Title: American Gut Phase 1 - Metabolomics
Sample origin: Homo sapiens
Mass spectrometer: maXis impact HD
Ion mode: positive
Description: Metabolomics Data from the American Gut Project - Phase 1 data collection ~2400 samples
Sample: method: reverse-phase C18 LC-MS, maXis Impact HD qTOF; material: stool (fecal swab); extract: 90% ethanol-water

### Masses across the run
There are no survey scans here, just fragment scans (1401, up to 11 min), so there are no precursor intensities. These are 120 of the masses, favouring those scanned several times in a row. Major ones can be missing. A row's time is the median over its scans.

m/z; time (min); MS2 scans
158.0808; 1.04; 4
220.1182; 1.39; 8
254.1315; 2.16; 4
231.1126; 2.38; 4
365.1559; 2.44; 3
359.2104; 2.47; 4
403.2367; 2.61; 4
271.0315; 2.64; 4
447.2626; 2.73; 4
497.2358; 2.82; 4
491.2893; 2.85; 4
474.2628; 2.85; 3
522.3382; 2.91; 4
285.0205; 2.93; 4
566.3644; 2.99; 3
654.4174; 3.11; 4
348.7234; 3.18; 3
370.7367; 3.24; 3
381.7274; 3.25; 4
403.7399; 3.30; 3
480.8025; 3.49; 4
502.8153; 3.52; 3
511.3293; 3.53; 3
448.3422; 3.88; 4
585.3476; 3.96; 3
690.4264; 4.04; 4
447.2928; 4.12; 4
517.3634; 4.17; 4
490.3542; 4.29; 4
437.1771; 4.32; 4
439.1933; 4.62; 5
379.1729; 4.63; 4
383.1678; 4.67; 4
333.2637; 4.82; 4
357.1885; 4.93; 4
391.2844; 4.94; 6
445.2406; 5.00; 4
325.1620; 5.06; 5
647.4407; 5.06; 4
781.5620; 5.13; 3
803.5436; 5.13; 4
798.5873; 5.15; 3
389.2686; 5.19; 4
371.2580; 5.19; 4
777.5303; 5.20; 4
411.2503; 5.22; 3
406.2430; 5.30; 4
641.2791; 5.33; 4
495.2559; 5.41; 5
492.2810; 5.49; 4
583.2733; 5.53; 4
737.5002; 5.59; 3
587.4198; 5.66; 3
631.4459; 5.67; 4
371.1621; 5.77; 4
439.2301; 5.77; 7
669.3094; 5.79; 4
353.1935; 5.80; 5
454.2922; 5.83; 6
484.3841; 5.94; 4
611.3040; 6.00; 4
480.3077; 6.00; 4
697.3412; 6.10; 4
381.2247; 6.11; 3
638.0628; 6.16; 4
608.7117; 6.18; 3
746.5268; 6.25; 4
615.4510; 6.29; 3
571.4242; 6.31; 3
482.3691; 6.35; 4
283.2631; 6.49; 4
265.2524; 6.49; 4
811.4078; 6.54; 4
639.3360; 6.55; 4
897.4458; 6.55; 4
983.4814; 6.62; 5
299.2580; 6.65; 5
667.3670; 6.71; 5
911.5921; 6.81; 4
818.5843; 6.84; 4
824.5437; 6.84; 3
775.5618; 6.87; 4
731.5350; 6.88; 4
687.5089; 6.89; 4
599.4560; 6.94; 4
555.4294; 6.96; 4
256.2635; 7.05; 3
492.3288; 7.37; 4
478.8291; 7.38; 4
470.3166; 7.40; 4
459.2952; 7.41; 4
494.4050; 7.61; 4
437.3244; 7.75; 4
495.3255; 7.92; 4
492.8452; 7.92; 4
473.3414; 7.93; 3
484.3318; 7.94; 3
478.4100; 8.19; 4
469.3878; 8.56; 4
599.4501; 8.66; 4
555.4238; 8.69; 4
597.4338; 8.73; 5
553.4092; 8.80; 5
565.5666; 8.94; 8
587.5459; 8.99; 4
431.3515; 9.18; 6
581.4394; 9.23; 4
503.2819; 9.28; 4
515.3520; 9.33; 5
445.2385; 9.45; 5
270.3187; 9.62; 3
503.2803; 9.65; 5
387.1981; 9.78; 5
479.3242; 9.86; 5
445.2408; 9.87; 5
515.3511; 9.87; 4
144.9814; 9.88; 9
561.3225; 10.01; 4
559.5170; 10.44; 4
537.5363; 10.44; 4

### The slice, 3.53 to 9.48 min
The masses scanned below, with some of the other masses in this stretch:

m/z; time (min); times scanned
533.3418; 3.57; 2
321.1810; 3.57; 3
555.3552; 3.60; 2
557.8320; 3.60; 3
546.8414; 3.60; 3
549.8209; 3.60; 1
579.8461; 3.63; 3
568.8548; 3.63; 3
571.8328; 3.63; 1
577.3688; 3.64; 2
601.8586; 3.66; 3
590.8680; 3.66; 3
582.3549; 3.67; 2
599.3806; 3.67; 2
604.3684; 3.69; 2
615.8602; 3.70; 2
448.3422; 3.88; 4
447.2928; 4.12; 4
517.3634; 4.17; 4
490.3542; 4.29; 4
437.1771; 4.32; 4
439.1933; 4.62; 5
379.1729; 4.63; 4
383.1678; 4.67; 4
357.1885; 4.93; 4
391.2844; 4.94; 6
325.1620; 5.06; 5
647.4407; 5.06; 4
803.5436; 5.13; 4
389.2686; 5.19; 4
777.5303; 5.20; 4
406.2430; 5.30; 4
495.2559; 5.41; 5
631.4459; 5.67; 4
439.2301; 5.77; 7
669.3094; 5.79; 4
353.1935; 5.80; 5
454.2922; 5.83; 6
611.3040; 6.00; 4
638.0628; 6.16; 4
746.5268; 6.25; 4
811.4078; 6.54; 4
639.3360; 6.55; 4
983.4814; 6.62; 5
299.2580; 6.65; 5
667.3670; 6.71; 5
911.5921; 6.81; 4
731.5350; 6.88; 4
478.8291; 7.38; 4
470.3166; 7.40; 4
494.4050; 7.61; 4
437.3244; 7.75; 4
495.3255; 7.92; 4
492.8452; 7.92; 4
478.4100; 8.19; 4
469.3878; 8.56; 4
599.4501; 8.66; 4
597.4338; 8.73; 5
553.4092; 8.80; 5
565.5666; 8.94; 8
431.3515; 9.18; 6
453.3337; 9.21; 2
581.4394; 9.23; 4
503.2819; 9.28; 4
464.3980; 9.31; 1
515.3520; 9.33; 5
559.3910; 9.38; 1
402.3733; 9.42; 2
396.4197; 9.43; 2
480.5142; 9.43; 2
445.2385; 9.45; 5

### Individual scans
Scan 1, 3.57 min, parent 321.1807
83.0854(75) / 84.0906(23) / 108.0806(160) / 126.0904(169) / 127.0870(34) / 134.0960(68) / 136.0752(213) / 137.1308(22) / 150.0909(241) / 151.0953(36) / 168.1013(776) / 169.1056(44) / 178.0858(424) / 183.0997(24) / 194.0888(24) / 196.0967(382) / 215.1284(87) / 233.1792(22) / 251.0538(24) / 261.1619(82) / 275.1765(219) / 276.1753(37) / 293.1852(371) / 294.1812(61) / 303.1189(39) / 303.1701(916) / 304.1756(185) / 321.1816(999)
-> C17H25N2O4+; most likely C17H24N2O4 as [M+H]+. No structure assigned.
Annotated peaks:
  83.0854 C6H11+
  108.0806 C7H10N+
  126.0904 C7H12NO+
  134.0960 C9H12N+
  136.0752 C8H10NO+
  150.0909 C9H12NO+
  168.1013 C9H14NO2+
  178.0858 C10H12NO2+
  196.0967 C10H14NO3+
  215.1284 C11H19O4+
  275.1765 C16H23N2O2+ (CH2O2 lost)
  293.1852 C16H25N2O3+ (CO lost)
  303.1701 C17H23N2O3+ (H2O lost)
  321.1816 C17H25N2O4+ (precursor)

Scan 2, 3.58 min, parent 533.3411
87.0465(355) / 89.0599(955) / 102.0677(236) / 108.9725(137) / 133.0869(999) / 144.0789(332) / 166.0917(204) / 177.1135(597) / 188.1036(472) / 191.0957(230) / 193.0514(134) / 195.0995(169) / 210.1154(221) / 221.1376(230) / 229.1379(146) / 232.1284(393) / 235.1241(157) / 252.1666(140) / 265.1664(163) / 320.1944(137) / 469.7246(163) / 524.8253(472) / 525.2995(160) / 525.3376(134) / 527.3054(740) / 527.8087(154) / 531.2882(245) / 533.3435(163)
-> By mass alone: 89.0599 C4H9O2+.

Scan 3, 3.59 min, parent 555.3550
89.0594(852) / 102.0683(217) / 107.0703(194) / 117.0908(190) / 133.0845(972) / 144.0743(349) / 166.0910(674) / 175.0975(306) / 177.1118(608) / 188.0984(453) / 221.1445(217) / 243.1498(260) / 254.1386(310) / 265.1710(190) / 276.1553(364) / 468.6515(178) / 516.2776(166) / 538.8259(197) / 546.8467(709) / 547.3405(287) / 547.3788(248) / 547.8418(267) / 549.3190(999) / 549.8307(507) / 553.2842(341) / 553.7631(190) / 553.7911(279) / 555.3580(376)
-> Ion formula probably C30H51O9+. This scan alone may not settle the call. Some main peaks are unassigned, so the spectrum may be mixed.

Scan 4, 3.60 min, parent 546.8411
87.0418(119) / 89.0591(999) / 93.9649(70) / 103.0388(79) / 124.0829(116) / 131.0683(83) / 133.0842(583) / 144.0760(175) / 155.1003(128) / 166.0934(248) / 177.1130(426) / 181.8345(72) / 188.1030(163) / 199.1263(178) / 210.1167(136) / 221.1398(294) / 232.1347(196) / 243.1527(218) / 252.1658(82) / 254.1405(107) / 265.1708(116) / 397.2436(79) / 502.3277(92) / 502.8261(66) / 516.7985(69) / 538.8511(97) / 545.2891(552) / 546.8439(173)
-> By mass alone: 144.0760 C5H10N3O2+, 103.0388 C4H7O3+, 89.0591 C4H9O2+.

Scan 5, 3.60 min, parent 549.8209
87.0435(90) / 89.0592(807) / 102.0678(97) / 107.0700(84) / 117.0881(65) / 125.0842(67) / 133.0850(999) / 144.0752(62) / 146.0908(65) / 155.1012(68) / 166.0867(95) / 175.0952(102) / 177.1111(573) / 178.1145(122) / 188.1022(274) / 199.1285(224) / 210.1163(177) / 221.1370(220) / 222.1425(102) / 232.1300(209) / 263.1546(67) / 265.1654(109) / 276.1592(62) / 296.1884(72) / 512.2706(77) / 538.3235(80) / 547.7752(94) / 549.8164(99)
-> By mass alone: 166.0867 C9H12NO2+, 107.0700 C4H11O3+, 89.0592 C4H9O2+, 87.0435 C4H7O2+.

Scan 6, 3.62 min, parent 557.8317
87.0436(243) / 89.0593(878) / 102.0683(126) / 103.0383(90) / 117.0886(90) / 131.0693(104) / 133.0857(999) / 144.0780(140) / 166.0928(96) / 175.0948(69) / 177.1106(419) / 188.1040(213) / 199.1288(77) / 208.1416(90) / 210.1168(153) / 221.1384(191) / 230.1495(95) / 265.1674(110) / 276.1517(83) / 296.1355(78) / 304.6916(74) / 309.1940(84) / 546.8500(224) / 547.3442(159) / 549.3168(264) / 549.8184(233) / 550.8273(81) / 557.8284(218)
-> By mass alone: 103.0383 C4H7O3+, 89.0593 C4H9O2+, 87.0436 C4H7O2+.

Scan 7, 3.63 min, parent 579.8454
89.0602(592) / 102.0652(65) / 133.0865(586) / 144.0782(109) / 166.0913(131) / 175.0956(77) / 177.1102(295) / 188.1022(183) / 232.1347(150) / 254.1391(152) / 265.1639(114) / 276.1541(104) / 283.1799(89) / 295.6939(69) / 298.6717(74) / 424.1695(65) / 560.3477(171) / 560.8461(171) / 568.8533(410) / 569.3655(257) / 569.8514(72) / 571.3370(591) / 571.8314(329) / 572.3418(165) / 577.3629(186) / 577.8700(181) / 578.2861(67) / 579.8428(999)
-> By mass alone: 133.0865 C6H13O3+, 102.0652 C3H8N3O+, 89.0602 C4H9O2+.

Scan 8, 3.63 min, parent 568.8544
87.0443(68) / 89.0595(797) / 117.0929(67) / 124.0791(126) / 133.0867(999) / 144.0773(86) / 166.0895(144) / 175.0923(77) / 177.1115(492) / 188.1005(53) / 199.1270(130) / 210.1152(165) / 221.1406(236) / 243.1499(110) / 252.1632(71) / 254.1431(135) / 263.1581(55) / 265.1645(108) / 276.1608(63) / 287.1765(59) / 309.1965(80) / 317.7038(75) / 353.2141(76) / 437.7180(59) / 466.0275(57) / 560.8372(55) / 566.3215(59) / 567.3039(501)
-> By mass alone: 89.0595 C4H9O2+, 87.0443 C4H7O2+.

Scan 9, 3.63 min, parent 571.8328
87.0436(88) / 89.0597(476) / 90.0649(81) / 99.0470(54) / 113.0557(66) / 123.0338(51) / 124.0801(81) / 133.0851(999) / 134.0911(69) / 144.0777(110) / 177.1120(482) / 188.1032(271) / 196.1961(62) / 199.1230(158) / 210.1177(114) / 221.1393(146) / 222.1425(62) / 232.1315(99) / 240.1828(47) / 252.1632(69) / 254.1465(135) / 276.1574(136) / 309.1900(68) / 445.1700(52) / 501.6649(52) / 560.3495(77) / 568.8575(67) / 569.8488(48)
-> By mass alone: 89.0597 C4H9O2+, 87.0436 C4H7O2+.

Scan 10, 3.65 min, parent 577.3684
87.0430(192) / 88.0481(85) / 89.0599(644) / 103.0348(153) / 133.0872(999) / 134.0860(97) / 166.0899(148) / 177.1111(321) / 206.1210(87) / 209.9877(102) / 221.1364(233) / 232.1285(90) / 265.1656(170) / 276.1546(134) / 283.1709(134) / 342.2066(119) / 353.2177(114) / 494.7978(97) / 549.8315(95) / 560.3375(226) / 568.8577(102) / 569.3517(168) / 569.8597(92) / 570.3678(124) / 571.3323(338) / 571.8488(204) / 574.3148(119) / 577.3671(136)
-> By mass alone: 89.0599 C4H9O2+, 87.0430 C4H7O2+.

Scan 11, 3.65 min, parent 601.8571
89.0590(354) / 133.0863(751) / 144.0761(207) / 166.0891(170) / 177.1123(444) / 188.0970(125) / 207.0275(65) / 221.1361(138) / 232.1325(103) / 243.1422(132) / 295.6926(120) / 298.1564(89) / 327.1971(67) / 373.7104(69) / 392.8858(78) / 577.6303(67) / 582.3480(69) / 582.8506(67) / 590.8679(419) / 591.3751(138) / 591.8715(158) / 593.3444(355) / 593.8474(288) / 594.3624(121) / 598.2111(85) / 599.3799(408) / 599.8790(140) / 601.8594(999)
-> By mass alone: 144.0761 C5H10N3O2+, 133.0863 C6H13O3+, 89.0590 C4H9O2+.

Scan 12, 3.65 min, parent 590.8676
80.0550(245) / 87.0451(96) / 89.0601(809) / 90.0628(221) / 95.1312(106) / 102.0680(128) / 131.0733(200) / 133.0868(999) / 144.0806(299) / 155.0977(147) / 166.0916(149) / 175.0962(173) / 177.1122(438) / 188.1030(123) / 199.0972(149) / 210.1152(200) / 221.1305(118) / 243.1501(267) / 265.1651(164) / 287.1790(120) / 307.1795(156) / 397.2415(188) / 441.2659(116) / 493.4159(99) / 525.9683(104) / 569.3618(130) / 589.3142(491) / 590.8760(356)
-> By mass alone: 144.0806 C10H10N+, 89.0601 C4H9O2+.

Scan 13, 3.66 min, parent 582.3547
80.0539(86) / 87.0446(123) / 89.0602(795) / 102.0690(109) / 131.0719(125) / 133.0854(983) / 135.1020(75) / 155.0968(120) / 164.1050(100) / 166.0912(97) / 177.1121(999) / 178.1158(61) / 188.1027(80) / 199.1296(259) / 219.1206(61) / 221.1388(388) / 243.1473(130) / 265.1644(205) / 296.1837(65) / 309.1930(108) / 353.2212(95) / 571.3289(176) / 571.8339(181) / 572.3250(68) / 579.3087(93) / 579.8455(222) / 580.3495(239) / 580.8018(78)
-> By mass alone: 135.1020 C6H15O3+, 89.0602 C4H9O2+, 87.0446 C4H7O2+.

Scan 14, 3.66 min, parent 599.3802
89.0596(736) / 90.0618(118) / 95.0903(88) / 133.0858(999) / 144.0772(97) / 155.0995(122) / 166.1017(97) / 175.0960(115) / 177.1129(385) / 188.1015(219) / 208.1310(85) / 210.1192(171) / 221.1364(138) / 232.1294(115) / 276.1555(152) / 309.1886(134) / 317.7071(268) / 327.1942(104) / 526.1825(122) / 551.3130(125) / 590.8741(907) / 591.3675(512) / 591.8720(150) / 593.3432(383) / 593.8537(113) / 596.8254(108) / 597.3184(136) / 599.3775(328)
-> By mass alone: 133.0858 C6H13O3+, 89.0596 C4H9O2+.

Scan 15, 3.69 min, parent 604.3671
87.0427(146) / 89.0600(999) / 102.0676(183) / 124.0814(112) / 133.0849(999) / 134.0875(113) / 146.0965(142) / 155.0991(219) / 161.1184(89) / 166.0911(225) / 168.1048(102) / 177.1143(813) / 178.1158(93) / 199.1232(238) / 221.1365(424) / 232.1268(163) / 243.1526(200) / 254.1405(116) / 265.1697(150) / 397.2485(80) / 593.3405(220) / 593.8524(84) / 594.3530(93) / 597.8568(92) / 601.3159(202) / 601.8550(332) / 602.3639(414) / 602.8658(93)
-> The ion is C30H54NO11+. This scan alone may not settle the call.
Annotated peaks:
  89.0600 C4H9O2+
  133.0849 C6H13O3+
  146.0965 C10H12N+
  177.1143 C11H15NO+•
  221.1365 C10H21O5+

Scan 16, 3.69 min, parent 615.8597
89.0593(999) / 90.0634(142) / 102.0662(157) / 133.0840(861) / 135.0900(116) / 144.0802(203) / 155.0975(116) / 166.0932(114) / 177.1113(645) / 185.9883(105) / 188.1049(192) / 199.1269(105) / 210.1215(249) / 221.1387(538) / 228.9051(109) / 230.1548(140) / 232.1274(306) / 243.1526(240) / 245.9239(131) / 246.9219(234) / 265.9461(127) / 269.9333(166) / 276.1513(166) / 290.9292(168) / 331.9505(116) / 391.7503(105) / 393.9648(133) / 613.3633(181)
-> By mass alone: 144.0802 C10H10N+, 89.0593 C4H9O2+.

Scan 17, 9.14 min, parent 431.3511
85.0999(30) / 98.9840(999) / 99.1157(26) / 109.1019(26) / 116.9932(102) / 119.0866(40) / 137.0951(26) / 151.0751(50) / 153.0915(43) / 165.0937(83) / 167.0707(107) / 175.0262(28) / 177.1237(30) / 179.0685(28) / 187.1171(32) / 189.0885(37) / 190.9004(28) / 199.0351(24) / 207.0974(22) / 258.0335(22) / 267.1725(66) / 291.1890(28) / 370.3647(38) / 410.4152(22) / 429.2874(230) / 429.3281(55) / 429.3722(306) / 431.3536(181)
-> Ion formula probably C28H47O3+. This scan alone may not settle the call. Some main peaks are unassigned, so the spectrum may be mixed.

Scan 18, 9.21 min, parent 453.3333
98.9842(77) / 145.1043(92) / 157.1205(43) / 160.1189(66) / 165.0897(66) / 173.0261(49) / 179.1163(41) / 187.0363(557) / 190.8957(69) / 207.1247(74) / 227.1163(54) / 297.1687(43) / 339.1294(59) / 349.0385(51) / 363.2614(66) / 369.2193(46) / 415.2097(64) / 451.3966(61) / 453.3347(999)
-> Ion formula probably C30H45O3+. This scan alone may not settle the call.

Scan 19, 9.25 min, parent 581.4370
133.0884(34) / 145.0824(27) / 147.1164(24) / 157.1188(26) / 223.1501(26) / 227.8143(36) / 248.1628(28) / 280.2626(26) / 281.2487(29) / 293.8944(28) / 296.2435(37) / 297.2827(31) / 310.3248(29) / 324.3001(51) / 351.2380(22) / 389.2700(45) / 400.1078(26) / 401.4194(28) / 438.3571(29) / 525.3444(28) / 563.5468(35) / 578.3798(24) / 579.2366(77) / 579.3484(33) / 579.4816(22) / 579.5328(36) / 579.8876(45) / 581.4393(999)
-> Ion formula probably C32H62NaO7+. Another ion of the same compound would help confirm this.

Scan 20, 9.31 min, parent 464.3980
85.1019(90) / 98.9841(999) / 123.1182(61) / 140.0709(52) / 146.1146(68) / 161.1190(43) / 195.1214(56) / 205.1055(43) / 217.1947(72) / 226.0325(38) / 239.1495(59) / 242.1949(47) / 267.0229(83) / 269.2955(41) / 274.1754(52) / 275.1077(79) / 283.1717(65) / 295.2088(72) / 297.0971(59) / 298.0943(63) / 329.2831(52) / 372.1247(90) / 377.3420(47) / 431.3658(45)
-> By mass alone: 140.0709 C7H10NO2+, 85.1019 C6H13+.

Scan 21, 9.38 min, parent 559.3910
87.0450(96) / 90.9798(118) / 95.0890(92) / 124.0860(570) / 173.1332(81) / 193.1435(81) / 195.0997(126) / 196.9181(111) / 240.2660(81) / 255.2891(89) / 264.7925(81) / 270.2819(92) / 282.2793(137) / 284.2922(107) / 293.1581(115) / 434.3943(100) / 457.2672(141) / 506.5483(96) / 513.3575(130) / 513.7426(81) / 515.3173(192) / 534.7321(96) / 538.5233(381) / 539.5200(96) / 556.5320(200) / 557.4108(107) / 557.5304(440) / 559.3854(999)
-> By mass alone: 173.1332 C13H17+, 124.0860 C6H10N3+.

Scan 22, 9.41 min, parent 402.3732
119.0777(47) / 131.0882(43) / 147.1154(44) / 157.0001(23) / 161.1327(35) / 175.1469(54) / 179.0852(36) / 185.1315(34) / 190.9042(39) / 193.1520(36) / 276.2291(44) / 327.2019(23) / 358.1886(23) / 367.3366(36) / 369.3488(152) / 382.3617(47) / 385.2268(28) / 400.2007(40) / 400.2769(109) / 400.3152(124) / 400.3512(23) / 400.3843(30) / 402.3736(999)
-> Ion formula probably C27H48NO+. This scan alone may not settle the call.

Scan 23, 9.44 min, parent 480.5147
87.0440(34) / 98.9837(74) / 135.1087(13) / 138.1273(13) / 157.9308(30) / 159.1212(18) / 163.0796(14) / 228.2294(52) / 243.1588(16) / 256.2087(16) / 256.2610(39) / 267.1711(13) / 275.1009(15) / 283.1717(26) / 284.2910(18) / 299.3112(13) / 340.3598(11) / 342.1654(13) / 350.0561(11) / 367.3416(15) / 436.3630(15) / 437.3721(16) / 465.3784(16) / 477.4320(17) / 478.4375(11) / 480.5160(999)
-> Ion formula probably C32H66NO+. This scan alone may not settle the call.

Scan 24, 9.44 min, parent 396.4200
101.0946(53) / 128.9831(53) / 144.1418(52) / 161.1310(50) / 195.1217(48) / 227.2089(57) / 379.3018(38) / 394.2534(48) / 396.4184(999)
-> Ion formula probably C26H54NO+. This scan alone may not settle the call.

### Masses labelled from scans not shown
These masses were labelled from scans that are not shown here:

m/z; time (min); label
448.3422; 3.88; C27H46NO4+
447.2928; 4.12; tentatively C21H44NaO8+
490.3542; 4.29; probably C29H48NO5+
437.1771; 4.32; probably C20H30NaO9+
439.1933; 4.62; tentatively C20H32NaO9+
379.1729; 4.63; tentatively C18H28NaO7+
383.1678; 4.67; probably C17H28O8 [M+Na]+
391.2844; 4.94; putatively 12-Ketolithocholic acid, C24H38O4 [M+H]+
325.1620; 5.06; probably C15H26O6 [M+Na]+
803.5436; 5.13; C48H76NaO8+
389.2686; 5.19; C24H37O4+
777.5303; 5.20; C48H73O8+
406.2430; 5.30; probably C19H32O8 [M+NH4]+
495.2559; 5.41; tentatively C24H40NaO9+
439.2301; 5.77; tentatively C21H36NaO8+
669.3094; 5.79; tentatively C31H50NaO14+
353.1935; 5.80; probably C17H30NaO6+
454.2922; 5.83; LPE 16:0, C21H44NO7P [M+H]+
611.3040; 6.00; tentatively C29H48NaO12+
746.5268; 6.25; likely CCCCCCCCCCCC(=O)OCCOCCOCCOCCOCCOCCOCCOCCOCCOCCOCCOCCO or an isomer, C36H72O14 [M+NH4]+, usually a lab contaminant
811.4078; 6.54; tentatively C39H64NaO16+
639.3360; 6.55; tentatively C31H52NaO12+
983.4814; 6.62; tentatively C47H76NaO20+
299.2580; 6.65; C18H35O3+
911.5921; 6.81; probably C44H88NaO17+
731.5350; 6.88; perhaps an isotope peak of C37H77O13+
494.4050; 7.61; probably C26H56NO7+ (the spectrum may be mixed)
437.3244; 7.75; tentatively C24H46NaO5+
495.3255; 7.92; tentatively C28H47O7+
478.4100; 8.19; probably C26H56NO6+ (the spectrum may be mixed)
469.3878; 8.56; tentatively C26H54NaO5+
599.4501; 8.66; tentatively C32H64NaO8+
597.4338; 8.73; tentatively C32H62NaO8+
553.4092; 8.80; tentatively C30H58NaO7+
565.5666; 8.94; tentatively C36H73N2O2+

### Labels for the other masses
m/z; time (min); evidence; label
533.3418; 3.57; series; probably an ethoxylated polymer, in a series 44.026 Da apart in neutral mass
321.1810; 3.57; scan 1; probably C17H24N2O4 [M+H]+
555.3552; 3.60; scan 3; tentatively C30H51O9+ (the spectrum may be mixed), in a PEG-type series, so probably a contaminant
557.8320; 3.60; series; probably an ethoxylated polymer, in a series 44.026 Da apart in neutral mass
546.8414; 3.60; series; probably an ethoxylated polymer, in a series 44.026 Da apart in neutral mass
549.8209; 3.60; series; probably an ethoxylated polymer, in a series 44.026 Da apart in neutral mass
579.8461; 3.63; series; probably an ethoxylated polymer, in a series 44.026 Da apart in neutral mass
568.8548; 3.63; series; probably an ethoxylated polymer, in a series 44.026 Da apart in neutral mass
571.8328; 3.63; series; probably an ethoxylated polymer, in a series 44.026 Da apart in neutral mass
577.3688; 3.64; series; probably an ethoxylated polymer, in a series 44.026 Da apart in neutral mass
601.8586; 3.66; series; probably an ethoxylated polymer, in a series 44.026 Da apart in neutral mass
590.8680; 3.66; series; probably an ethoxylated polymer, in a series 44.026 Da apart in neutral mass
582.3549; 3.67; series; probably an ethoxylated polymer, in a series 44.026 Da apart in neutral mass
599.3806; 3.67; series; probably an ethoxylated polymer, in a series 44.026 Da apart in neutral mass
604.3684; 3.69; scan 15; probably C30H54NO11+, in a PEG-type series, so probably a contaminant
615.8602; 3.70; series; probably an ethoxylated polymer, in a series 44.026 Da apart in neutral mass
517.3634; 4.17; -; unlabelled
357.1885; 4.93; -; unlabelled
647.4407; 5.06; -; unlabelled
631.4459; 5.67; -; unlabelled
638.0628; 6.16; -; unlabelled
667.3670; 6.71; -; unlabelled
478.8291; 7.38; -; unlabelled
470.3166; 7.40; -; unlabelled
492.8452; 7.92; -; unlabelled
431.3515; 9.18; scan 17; tentatively C28H47O3+ (the spectrum may be mixed)
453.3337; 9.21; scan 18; tentatively C30H45O3+
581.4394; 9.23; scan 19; tentatively C32H62NaO7+
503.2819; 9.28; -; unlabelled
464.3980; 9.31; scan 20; unlabelled
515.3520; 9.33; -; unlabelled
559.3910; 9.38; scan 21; unlabelled
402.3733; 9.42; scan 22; tentatively C27H48NO+
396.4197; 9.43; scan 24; tentatively C26H54NO+
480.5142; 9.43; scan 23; tentatively C32H66NO+
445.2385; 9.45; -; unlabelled